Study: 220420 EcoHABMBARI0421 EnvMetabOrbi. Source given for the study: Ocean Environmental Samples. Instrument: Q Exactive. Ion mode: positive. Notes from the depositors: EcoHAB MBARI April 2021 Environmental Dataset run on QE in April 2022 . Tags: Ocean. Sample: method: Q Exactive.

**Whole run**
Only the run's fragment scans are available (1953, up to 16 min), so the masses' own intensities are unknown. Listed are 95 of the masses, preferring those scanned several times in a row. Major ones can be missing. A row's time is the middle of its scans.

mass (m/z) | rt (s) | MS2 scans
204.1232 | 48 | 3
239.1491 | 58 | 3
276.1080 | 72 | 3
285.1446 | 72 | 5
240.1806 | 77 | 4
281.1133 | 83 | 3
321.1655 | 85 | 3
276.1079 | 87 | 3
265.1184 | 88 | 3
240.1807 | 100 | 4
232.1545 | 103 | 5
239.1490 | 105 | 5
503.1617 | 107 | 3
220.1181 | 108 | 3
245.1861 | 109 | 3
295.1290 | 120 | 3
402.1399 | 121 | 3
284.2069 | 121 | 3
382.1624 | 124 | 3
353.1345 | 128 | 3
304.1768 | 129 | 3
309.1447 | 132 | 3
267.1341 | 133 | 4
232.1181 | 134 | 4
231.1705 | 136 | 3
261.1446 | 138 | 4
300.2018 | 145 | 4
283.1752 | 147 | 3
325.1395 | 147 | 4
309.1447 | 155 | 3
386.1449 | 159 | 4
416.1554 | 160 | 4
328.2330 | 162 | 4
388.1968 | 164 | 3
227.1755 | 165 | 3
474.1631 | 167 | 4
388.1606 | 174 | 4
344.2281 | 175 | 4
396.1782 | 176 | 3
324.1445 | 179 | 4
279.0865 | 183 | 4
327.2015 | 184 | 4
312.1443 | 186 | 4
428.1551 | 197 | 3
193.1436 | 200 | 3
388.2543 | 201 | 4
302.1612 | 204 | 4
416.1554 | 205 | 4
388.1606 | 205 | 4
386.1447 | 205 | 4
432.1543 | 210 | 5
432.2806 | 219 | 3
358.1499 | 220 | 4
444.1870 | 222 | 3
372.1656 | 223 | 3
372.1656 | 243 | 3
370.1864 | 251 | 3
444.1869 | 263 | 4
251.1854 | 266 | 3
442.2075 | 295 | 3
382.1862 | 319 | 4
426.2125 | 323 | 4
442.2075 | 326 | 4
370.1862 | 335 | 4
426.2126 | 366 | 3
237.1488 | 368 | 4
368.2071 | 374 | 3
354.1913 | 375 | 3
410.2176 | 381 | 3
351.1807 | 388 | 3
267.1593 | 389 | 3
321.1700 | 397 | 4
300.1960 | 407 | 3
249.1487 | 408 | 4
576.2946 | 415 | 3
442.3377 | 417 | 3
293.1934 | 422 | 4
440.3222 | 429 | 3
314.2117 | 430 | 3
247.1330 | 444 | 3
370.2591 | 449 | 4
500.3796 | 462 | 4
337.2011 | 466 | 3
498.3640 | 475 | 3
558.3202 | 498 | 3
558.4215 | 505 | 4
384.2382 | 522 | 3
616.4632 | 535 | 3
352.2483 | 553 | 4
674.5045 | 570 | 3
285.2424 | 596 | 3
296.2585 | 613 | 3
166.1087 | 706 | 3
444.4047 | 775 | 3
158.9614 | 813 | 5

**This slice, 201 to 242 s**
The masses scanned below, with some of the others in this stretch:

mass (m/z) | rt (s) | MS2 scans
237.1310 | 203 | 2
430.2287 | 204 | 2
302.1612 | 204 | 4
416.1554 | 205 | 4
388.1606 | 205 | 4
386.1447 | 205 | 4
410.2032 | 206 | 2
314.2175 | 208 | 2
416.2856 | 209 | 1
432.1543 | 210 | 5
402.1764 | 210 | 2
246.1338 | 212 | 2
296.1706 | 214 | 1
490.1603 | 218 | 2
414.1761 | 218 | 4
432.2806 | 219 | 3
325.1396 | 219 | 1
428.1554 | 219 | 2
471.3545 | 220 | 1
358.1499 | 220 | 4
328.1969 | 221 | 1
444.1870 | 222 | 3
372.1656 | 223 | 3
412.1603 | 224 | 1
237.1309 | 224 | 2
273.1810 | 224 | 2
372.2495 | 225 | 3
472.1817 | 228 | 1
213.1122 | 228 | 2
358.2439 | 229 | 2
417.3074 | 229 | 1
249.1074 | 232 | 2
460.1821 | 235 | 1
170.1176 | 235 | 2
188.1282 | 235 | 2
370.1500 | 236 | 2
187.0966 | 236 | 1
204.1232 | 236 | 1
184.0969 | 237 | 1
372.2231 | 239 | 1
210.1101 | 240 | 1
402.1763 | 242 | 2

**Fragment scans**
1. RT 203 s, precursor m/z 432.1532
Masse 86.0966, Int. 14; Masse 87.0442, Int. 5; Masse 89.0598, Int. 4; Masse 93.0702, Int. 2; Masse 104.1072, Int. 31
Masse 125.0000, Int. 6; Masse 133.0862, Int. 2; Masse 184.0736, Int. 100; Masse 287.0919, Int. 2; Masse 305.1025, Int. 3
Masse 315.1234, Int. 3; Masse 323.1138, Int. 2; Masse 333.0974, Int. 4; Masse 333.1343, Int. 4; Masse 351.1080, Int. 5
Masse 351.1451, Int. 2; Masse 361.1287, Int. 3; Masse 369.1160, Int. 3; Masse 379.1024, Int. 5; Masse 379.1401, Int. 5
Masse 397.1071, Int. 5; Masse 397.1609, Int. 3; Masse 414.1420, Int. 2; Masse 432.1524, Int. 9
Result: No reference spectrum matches. Tentative formulas, best first: C18H27ClN3O7+ 0.34; C22H23N3NaO5+ 0.15. Fragments with one fitting formula: 104.1072 C5H14NO+, 87.0442 C4H7O2+, 86.0966 C5H12N+.

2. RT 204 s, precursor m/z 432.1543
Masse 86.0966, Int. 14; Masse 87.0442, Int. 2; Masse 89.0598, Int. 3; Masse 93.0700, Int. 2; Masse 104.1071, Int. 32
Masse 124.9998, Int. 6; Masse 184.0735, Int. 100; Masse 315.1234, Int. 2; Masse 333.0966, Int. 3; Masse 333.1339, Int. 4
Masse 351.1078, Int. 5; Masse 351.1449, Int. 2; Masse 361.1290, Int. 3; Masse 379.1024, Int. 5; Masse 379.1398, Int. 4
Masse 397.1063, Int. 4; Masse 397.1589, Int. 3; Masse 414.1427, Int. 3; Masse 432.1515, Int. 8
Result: Formula only (level 4): C17H18FN9O4, [M+H]+.
Peaks: 86.0966 C5H12N+; 104.1071 C5H14NO+; 432.1515 C17H19FN9O4+ precursor

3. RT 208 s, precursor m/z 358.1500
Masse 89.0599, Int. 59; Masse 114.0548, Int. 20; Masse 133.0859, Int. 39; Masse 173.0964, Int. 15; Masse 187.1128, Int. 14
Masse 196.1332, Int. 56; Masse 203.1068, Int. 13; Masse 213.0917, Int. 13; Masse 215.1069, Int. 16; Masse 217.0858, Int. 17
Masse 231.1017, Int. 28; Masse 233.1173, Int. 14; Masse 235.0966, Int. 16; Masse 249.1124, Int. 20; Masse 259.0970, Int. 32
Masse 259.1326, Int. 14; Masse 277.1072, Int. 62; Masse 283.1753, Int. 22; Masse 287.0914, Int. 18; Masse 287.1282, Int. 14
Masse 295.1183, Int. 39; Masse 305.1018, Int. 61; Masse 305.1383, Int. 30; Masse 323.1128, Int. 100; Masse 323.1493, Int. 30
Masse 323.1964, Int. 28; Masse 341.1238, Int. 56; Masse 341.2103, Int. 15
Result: Composition C16H24NO8+; not identified further. (p = 1.00).
Peaks: 89.0599 C4H9O2+; 133.0859 C6H13O3+; 173.0964 C12H13O+; 187.1128 C13H15O+; 196.1332 C11H18NO2+; 203.1068 C13H15O2+; 213.0917 C14H13O2+; 215.1069 C14H15O2+; 217.0858 C13H13O3+; 231.1017 C14H15O3+; 233.1173 C14H17O3+; 235.0966 C13H15O4+; 249.1124 C14H17O4+; 259.0970 C15H15O4+; 277.1072 C15H17O5+; 287.0914 C16H15O5+; 295.1183 C15H19O6+; 305.1018 C16H17O6+; 323.1128 C16H19O7+; 341.1238 C16H21O8+

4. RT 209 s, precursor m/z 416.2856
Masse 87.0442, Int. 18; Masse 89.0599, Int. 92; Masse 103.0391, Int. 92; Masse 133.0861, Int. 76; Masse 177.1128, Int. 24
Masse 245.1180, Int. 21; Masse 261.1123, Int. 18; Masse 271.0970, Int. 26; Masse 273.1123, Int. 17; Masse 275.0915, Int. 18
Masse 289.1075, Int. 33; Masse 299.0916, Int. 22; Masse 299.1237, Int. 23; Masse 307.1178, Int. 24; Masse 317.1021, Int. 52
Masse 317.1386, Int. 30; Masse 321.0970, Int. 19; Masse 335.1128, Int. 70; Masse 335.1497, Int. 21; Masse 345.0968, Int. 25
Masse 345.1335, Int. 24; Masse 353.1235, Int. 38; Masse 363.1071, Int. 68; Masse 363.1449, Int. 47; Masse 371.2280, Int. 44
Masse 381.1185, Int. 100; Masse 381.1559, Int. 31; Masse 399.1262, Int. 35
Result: Best ion formula, uncertain: C18H42NO9+. A better scan would help confirm this. Some main peaks are unassigned, so the spectrum may be mixed.

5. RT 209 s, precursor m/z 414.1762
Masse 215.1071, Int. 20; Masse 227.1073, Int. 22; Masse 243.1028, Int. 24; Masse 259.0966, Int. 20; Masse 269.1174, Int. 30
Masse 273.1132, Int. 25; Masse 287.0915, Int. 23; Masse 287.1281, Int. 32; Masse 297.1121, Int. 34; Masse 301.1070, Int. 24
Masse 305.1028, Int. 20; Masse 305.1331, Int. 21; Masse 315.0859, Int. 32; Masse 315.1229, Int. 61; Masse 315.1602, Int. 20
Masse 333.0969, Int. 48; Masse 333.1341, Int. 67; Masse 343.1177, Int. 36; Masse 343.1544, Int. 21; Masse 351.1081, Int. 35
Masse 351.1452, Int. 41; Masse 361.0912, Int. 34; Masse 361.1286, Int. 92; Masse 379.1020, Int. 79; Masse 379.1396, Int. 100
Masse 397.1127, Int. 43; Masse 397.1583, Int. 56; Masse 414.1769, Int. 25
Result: Ion C19H28NO9+, likely [M+NH4]+ of C19H24O9; structure open. (p = 0.99).
Peaks: 215.1071 C14H15O2+; 227.1073 C15H15O2+; 269.1174 C17H17O3+; 273.1132 C16H17O4+; 287.0915 C16H15O5+; 287.1281 C17H19O4+; 297.1121 C18H17O4+; 301.1070 C17H17O5+; 305.1028 C16H17O6+; 315.0859 C17H15O6+; 315.1229 C18H19O5+; 333.0969 C17H17O7+; 333.1341 C18H21O6+; 343.1177 C19H19O6+; 351.1081 C17H19O8+; 361.1286 C19H21O7+; 379.1396 C19H23O8+; 414.1769 C19H28NO9+ precursor

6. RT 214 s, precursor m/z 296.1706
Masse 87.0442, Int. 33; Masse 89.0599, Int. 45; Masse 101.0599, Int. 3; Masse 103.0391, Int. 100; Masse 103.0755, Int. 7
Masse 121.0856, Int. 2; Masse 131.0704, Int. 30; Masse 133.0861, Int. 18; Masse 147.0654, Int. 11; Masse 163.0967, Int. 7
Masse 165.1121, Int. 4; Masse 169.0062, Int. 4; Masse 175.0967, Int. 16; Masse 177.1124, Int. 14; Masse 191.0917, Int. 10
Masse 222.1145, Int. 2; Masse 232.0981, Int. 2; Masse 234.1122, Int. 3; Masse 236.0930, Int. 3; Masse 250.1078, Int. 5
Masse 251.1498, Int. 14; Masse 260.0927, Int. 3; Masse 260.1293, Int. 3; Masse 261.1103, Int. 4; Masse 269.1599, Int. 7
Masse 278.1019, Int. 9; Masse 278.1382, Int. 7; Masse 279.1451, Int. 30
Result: Tentatively 1,4,7,10,13,16-hexaoxacyclooctadecan-2-one, O=C1COCCOCCOCCOCCOCCO1 (C12H22O7, [M+NH4]+). (p = 0.65).
Ranked candidates for C12H22O7 [M+NH4]+: 1,4,7,10,13,16-hexaoxacyclooctadecan-2-one, O=C1COCCOCCOCCOCCOCCO1 (0.65); something else (0.35)
Peaks: 87.0442 C4H7O2+; 89.0599 C4H9O2+; 103.0391 C4H7O3+; 103.0755 C5H11O2+; 131.0704 C6H11O3+; 133.0861 C6H13O3+; 147.0654 C6H11O4+; 163.0967 C7H15O4+; 165.1121 C7H17O4+; 175.0967 C8H15O4+; 177.1124 C8H17O4+; 191.0917 C8H15O5+; 251.1498 C11H23O6+; 269.1599 C11H25O7+; 279.1451 C12H23O7+

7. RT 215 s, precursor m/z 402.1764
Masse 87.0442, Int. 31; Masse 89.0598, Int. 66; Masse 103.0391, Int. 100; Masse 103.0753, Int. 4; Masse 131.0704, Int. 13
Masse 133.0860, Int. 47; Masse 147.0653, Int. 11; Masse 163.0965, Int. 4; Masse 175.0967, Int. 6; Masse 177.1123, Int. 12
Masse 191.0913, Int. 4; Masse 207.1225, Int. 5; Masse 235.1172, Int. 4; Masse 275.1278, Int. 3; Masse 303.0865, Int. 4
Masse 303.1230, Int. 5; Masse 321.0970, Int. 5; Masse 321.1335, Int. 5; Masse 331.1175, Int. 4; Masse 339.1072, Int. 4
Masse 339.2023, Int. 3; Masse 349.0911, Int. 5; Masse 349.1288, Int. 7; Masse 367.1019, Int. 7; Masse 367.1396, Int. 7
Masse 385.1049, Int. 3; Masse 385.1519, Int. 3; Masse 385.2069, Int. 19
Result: Best ion formula, uncertain: C18H28NO9+. (p = 0.60).
Peaks: 87.0442 C4H7O2+; 89.0598 C4H9O2+; 103.0391 C4H7O3+; 103.0753 C5H11O2+; 131.0704 C6H11O3+; 133.0860 C6H13O3+; 147.0653 C6H11O4+; 163.0965 C7H15O4+; 175.0967 C8H15O4+; 177.1123 C8H17O4+; 191.0913 C8H15O5+; 207.1225 C9H19O5+; 235.1172 C10H19O6+; 303.1230 C17H19O5+; 321.0970 C16H17O7+; 321.1335 C17H21O6+; 339.1072 C16H19O8+; 349.1288 C18H21O7+; 367.1396 C18H23O8+

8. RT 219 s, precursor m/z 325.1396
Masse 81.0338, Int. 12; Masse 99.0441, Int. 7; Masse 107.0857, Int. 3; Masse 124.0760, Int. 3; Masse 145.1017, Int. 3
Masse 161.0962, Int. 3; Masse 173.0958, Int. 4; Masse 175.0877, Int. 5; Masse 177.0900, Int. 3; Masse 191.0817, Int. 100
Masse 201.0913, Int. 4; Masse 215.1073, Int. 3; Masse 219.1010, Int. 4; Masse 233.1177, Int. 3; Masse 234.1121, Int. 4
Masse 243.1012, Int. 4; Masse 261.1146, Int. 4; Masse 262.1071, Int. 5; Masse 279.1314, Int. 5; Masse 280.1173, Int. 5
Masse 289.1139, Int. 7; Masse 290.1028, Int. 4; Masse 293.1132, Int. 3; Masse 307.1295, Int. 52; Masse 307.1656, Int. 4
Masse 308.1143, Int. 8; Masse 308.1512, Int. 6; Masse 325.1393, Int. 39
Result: [M+H]+ of C15H20N2O6; probably Quinoxalinedione + 2Methyl +, Cc1cc2[nH]c(=O)c(=O)n(CC(O)C(O)C(O)CO)c2cc1C or a near isomer. (p = 0.77).
Ranked candidates for C15H20N2O6 [M+H]+: Quinoxalinedione + 2Methyl +, Cc1cc2[nH]c(=O)c(=O)n(CC(O)C(O)C(O)CO)c2cc1C (0.27); something else (0.73)
Peaks: 81.0338 C5H5O+; 99.0441 C5H7O2+; 175.0877 C10H11N2O+; 191.0817 C10H11N2O2+; 262.1071 C14H16NO4+; 280.1173 C14H18NO5+; 290.1028 C15H16NO5+; 307.1295 C15H19N2O5+; 325.1393 C15H21N2O6+ precursor

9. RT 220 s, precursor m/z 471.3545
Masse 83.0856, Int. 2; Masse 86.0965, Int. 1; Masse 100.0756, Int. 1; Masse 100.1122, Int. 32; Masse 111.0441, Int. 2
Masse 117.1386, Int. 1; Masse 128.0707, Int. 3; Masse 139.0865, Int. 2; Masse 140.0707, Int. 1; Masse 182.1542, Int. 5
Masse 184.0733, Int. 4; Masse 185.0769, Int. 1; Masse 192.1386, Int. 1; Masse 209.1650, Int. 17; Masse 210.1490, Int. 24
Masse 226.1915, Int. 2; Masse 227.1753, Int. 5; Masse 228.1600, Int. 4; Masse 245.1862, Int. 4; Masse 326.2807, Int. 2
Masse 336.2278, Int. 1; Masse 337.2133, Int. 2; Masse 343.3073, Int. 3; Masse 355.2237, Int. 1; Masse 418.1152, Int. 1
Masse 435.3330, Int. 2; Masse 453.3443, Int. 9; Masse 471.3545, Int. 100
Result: [M+H]+ of C24H46N4O5; a weak lead is NCCCCCCNC(=O)CCCCC(=O)NCCCCCCNC(=O)CCCCC(=O)O or something close to it. (p = 0.52).
Ranked candidates for C24H46N4O5 [M+H]+: NCCCCCCNC(=O)CCCCC(=O)NCCCCCCNC(=O)CCCCC(=O)O (0.40); something else (0.60)
Peaks: 83.0856 C6H11+; 100.1122 C6H14N+; 111.0441 C6H7O2+; 117.1386 C6H17N2+; 128.0707 C6H10NO2+; 139.0865 C7H11N2O+; 140.0707 C7H10NO2+; 182.1542 C11H20NO+; 209.1650 C12H21N2O+; 210.1490 C12H20NO2+; 226.1915 C12H24N3O+; 227.1753 C12H23N2O2+; 228.1600 C12H22NO3+; 245.1862 C12H25N2O3+; 326.2807 C18H36N3O2+; 343.3073 C18H39N4O2+; 435.3330 C24H43N4O3+; 453.3443 C24H45N4O4+; 471.3545 C24H47N4O5+ precursor

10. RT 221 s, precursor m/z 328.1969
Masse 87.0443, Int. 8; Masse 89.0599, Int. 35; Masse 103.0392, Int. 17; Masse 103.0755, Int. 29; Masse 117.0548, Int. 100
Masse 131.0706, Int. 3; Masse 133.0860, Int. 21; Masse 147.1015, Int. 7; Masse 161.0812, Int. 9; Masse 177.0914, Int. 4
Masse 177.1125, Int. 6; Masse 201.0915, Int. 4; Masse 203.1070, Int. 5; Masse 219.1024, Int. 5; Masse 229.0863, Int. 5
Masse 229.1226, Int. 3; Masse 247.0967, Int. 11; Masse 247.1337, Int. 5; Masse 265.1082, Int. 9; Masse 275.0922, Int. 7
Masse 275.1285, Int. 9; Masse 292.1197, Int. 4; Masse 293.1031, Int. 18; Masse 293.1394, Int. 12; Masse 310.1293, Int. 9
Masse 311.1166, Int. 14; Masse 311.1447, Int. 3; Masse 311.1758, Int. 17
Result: [M+NH4]+ of C13H26O8; a weak lead is COC(=O)COCCOCCOCCOCCOCCO or something close to it. (p = 0.52).
Ranked candidates for C13H26O8 [M+NH4]+: COC(=O)COCCOCCOCCOCCOCCO (0.24); something else (0.76)
Peaks: 87.0443 C4H7O2+; 89.0599 C4H9O2+; 103.0392 C4H7O3+; 103.0755 C5H11O2+; 117.0548 C5H9O3+; 133.0860 C6H13O3+; 147.1015 C7H15O3+; 161.0812 C7H13O4+; 177.1125 C8H17O4+

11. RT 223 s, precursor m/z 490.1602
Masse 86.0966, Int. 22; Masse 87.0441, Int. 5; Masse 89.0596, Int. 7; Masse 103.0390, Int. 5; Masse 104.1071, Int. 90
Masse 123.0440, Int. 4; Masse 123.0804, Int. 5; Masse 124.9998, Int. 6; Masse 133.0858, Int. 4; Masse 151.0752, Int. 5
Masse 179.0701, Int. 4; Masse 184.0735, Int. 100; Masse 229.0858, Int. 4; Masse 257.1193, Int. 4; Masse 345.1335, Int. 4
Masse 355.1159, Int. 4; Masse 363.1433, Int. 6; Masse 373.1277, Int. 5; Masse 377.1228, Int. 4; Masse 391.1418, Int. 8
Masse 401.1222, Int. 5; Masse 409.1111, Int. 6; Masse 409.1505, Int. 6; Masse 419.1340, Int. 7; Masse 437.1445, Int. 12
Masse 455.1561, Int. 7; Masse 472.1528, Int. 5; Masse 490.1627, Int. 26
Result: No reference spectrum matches. Tentative formulas, best first: C22H30NNaO8P+ 0.27. Fragments with one fitting formula: 123.0804 C8H11O+, 104.1071 C5H14NO+, 89.0596 C4H9O2+, 86.0966 C5H12N+.

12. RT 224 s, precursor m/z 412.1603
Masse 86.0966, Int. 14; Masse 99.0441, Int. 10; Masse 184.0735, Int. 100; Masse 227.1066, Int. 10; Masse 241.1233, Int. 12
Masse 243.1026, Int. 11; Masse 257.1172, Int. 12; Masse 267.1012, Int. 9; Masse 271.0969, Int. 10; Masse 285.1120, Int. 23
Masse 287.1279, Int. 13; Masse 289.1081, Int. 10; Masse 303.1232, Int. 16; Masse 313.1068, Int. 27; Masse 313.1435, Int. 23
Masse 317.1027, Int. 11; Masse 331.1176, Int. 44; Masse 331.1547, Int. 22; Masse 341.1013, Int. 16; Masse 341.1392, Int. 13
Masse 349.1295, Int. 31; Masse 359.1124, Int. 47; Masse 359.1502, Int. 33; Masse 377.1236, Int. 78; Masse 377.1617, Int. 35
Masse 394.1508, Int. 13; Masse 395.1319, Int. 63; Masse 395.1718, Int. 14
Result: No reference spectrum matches. No formula scored well. Precursor loses H2O to 394.1508, H2O + NH3 to 377.1236. Fragments with one fitting formula: 99.0441 C5H7O2+, 86.0966 C5H12N+.

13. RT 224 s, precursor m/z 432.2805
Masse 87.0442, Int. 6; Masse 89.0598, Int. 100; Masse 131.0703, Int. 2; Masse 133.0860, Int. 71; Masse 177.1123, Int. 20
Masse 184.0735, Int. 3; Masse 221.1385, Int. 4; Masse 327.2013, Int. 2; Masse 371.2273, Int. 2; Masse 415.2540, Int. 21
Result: [M+NH4]+ of C18H38O10, probably Nonaethylene glycol, OCCOCCOCCOCCOCCOCCOCCOCCOCCO. (p = 0.88). Likely class: Organooxygen compounds.
Ranked candidates for C18H38O10 [M+NH4]+: Nonaethylene glycol, OCCOCCOCCOCCOCCOCCOCCOCCOCCO (0.88); something else (0.12)
Peaks: 87.0442 C4H7O2+; 89.0598 C4H9O2+; 133.0860 C6H13O3+; 177.1123 C8H17O4+; 415.2540 C18H39O10+

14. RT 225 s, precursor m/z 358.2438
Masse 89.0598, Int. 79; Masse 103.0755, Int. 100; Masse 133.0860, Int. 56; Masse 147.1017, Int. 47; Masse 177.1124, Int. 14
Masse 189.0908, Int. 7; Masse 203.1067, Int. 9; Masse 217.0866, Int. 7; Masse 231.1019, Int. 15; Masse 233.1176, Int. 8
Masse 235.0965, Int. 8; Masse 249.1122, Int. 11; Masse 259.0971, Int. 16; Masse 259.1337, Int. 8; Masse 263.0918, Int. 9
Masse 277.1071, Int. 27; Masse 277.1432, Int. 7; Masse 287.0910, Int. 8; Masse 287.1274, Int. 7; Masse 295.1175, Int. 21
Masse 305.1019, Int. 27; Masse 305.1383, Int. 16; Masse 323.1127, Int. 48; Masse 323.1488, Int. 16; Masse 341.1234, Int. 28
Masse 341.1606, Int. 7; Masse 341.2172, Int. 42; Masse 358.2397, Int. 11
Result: [M+NH4]+ of C15H32O8; a weak lead is COCCOCCOCCOCCOCCOCCOCCO or something close to it. (p = 0.51). Likely class: Organooxygen compounds.
Ranked candidates for C15H32O8 [M+NH4]+: COCCOCCOCCOCCOCCOCCOCCO (0.40); something else (0.60)
Peaks: 89.0598 C4H9O2+; 103.0755 C5H11O2+; 133.0860 C6H13O3+; 147.1017 C7H15O3+; 177.1124 C8H17O4+; 189.0908 C12H13O2+; 341.2172 C15H33O8+; 358.2397 C15H36NO8+ precursor

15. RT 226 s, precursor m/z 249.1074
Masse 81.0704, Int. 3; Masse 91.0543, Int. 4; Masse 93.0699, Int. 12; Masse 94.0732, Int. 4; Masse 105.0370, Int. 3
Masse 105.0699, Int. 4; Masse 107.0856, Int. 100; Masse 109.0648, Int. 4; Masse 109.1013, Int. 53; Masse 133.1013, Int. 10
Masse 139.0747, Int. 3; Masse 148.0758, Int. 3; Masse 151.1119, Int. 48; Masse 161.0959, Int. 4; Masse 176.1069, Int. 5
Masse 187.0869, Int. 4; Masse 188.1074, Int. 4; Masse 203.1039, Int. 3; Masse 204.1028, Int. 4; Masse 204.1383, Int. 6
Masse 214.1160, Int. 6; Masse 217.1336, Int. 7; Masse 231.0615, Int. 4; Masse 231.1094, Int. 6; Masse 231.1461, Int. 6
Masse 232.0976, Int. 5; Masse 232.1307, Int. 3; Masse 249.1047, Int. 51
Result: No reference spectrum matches. No formula scored well. Fragments with one fitting formula: 133.1013 C10H13+, 109.1013 C8H13+, 107.0856 C8H11+, 93.0699 C7H9+.

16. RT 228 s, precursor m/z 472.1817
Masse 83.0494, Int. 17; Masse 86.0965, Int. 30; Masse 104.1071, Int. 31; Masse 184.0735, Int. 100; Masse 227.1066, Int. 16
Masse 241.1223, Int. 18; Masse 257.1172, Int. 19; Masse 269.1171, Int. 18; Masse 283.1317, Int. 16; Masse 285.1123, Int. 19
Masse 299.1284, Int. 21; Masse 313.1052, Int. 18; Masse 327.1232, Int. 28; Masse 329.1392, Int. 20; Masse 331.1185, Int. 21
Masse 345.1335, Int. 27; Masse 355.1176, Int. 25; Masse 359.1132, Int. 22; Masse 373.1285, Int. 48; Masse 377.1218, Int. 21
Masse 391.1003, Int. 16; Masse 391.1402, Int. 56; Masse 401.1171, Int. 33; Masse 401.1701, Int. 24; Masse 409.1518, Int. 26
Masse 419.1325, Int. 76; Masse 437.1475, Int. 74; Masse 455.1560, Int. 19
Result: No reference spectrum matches. No formula scored well. Precursor loses NH3 to 455.1560. Fragments with one fitting formula: 104.1071 C5H14NO+, 86.0965 C5H12N+, 83.0494 C5H7O+.

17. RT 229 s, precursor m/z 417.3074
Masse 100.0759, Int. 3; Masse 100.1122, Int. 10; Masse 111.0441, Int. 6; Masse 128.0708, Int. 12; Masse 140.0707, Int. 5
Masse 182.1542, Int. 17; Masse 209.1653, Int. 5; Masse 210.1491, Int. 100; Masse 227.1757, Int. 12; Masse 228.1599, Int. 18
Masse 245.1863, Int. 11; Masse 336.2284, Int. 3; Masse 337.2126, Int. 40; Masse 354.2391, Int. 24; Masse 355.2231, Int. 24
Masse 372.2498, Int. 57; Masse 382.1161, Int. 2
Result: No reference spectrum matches. Tentative formulas, best first: C20H41N4O5+ 0.20. Precursor loses C2H7N to 372.2498. Fragments with one fitting formula: 128.0708 C6H10NO2+, 111.0441 C6H7O2+, 100.1122 C6H14N+.

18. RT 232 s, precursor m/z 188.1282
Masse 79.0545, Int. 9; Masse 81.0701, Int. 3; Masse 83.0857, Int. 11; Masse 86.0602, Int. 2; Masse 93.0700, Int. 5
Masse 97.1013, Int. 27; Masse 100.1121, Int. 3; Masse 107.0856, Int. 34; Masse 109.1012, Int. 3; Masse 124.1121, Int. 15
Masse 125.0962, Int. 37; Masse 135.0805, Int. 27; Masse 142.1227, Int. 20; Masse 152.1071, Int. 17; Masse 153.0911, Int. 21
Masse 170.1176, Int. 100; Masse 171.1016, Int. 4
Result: Tentatively 9-amino-9-oxononanoic acid, NC(=O)CCCCCCCC(=O)O (C9H17NO3, [M+H]+). (p = 0.53). Likely class: Fatty Acyls.
Ranked candidates for C9H17NO3 [M+H]+: 9-amino-9-oxononanoic acid, NC(=O)CCCCCCCC(=O)O (0.53); 8-amino-7-oxononanoic acid, CC(N)C(=O)CCCCCC(=O)O (0.07); 8-amino-2-methyl-8-oxooctanoic acid, CC(CCCCCC(N)=O)C(=O)O (0.05); something else (0.35)
Peaks: 79.0545 C6H7+; 83.0857 C6H11+; 93.0700 C7H9+; 97.1013 C7H13+; 107.0856 C8H11+; 124.1121 C8H14N+; 125.0962 C8H13O+; 135.0805 C9H11O+; 142.1227 C8H16NO+; 152.1071 C9H14NO+; 153.0911 C9H13O2+; 170.1176 C9H16NO2+

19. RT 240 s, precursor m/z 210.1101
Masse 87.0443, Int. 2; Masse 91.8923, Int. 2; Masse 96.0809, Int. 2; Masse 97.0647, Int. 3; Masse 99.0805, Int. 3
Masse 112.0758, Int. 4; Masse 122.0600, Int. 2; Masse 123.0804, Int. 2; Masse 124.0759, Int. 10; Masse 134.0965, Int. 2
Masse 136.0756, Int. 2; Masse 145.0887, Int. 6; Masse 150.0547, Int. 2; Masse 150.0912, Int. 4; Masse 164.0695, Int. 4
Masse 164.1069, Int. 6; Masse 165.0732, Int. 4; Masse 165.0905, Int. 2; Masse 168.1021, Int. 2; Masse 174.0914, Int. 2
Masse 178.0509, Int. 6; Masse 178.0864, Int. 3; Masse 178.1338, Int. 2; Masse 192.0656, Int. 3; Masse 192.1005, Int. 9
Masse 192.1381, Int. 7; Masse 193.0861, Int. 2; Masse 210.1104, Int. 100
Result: Appears at about the same time as scan 18, and the two masses fit one molecule, C9H17NO3, as [M+H]+ there and [M+Na]+ here. The ion is then C9H17NNaO3+.
Peaks: 87.0443 C4H7O2+; 96.0809 C6H10N+; 97.0647 C6H9O+; 99.0805 C6H11O+; 112.0758 C6H10NO+; 122.0600 C7H8NO+; 123.0804 C8H11O+; 124.0759 C7H10NO+; 134.0965 C9H12N+; 136.0756 C8H10NO+; 150.0912 C9H12NO+; 168.1021 C9H14NO2+; 192.1005 C9H15NNaO2+; 210.1104 C9H17NNaO3+ precursor

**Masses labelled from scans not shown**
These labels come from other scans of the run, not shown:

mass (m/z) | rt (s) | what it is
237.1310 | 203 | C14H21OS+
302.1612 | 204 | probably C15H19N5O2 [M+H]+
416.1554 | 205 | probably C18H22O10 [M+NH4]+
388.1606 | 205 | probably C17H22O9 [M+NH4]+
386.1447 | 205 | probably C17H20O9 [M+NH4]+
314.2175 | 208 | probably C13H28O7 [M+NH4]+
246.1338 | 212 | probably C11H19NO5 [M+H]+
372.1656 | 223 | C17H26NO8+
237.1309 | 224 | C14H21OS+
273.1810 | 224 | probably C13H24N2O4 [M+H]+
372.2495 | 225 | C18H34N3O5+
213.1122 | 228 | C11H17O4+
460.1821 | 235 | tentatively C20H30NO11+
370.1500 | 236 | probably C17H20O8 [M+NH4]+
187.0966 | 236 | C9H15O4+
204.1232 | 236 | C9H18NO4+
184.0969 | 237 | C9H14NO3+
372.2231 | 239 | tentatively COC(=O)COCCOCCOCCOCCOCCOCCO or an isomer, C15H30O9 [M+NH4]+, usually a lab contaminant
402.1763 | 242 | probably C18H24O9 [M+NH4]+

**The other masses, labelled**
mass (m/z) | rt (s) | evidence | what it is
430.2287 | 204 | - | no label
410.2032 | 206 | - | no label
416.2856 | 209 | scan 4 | tentatively C18H42NO9+ (the spectrum may be mixed)
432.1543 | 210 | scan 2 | probably C17H18FN9O4 [M+H]+
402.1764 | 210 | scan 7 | tentatively C18H28NO9+
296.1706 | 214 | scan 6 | tentatively 1,4,7,10,13,16-hexaoxacyclooctadecan-2-one, C12H22O7 [M+NH4]+, usually a lab contaminant
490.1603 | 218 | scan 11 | no label
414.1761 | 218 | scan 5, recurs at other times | probably C19H24O9 [M+NH4]+ (perhaps background, or a peak's tail)
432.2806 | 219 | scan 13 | likely Nonaethylene glycol, C18H38O10 [M+NH4]+, usually a lab contaminant
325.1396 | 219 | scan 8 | likely Quinoxalinedione + 2Methyl + or an isomer, C15H20N2O6 [M+H]+
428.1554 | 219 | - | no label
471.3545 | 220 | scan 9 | tentatively NCCCCCCNC(=O)CCCCC(=O)NCCCCCCNC(=O)CCCCC(=O)O or an isomer, C24H46N4O5 [M+H]+, usually a lab contaminant
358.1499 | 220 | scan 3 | C16H24NO8+
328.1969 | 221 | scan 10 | tentatively COC(=O)COCCOCCOCCOCCOCCO or an isomer, C13H26O8 [M+NH4]+, usually a lab contaminant
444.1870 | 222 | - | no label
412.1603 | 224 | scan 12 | no label
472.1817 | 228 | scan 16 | no label
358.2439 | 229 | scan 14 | tentatively COCCOCCOCCOCCOCCOCCOCCO or an isomer, C15H32O8 [M+NH4]+, usually a lab contaminant
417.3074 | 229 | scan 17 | no label
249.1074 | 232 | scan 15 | no label
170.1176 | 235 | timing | probably [M+H-H2O]+ of the molecule that gives 188.1282 (tentatively 9-amino-9-oxononanoic acid)
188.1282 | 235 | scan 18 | tentatively 9-amino-9-oxononanoic acid, C9H17NO3 [M+H]+
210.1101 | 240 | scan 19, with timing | probably [M+Na]+ of the molecule that gives 188.1282 (tentatively 9-amino-9-oxononanoic acid)

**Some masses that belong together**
- At 235 s, 3 masses probably come from one molecule, tentatively 9-amino-9-oxononanoic acid (C9H17NO3): 188.1282 [M+H]+, 210.1101 [M+Na]+ and 170.1176 [M+H-H2O]+.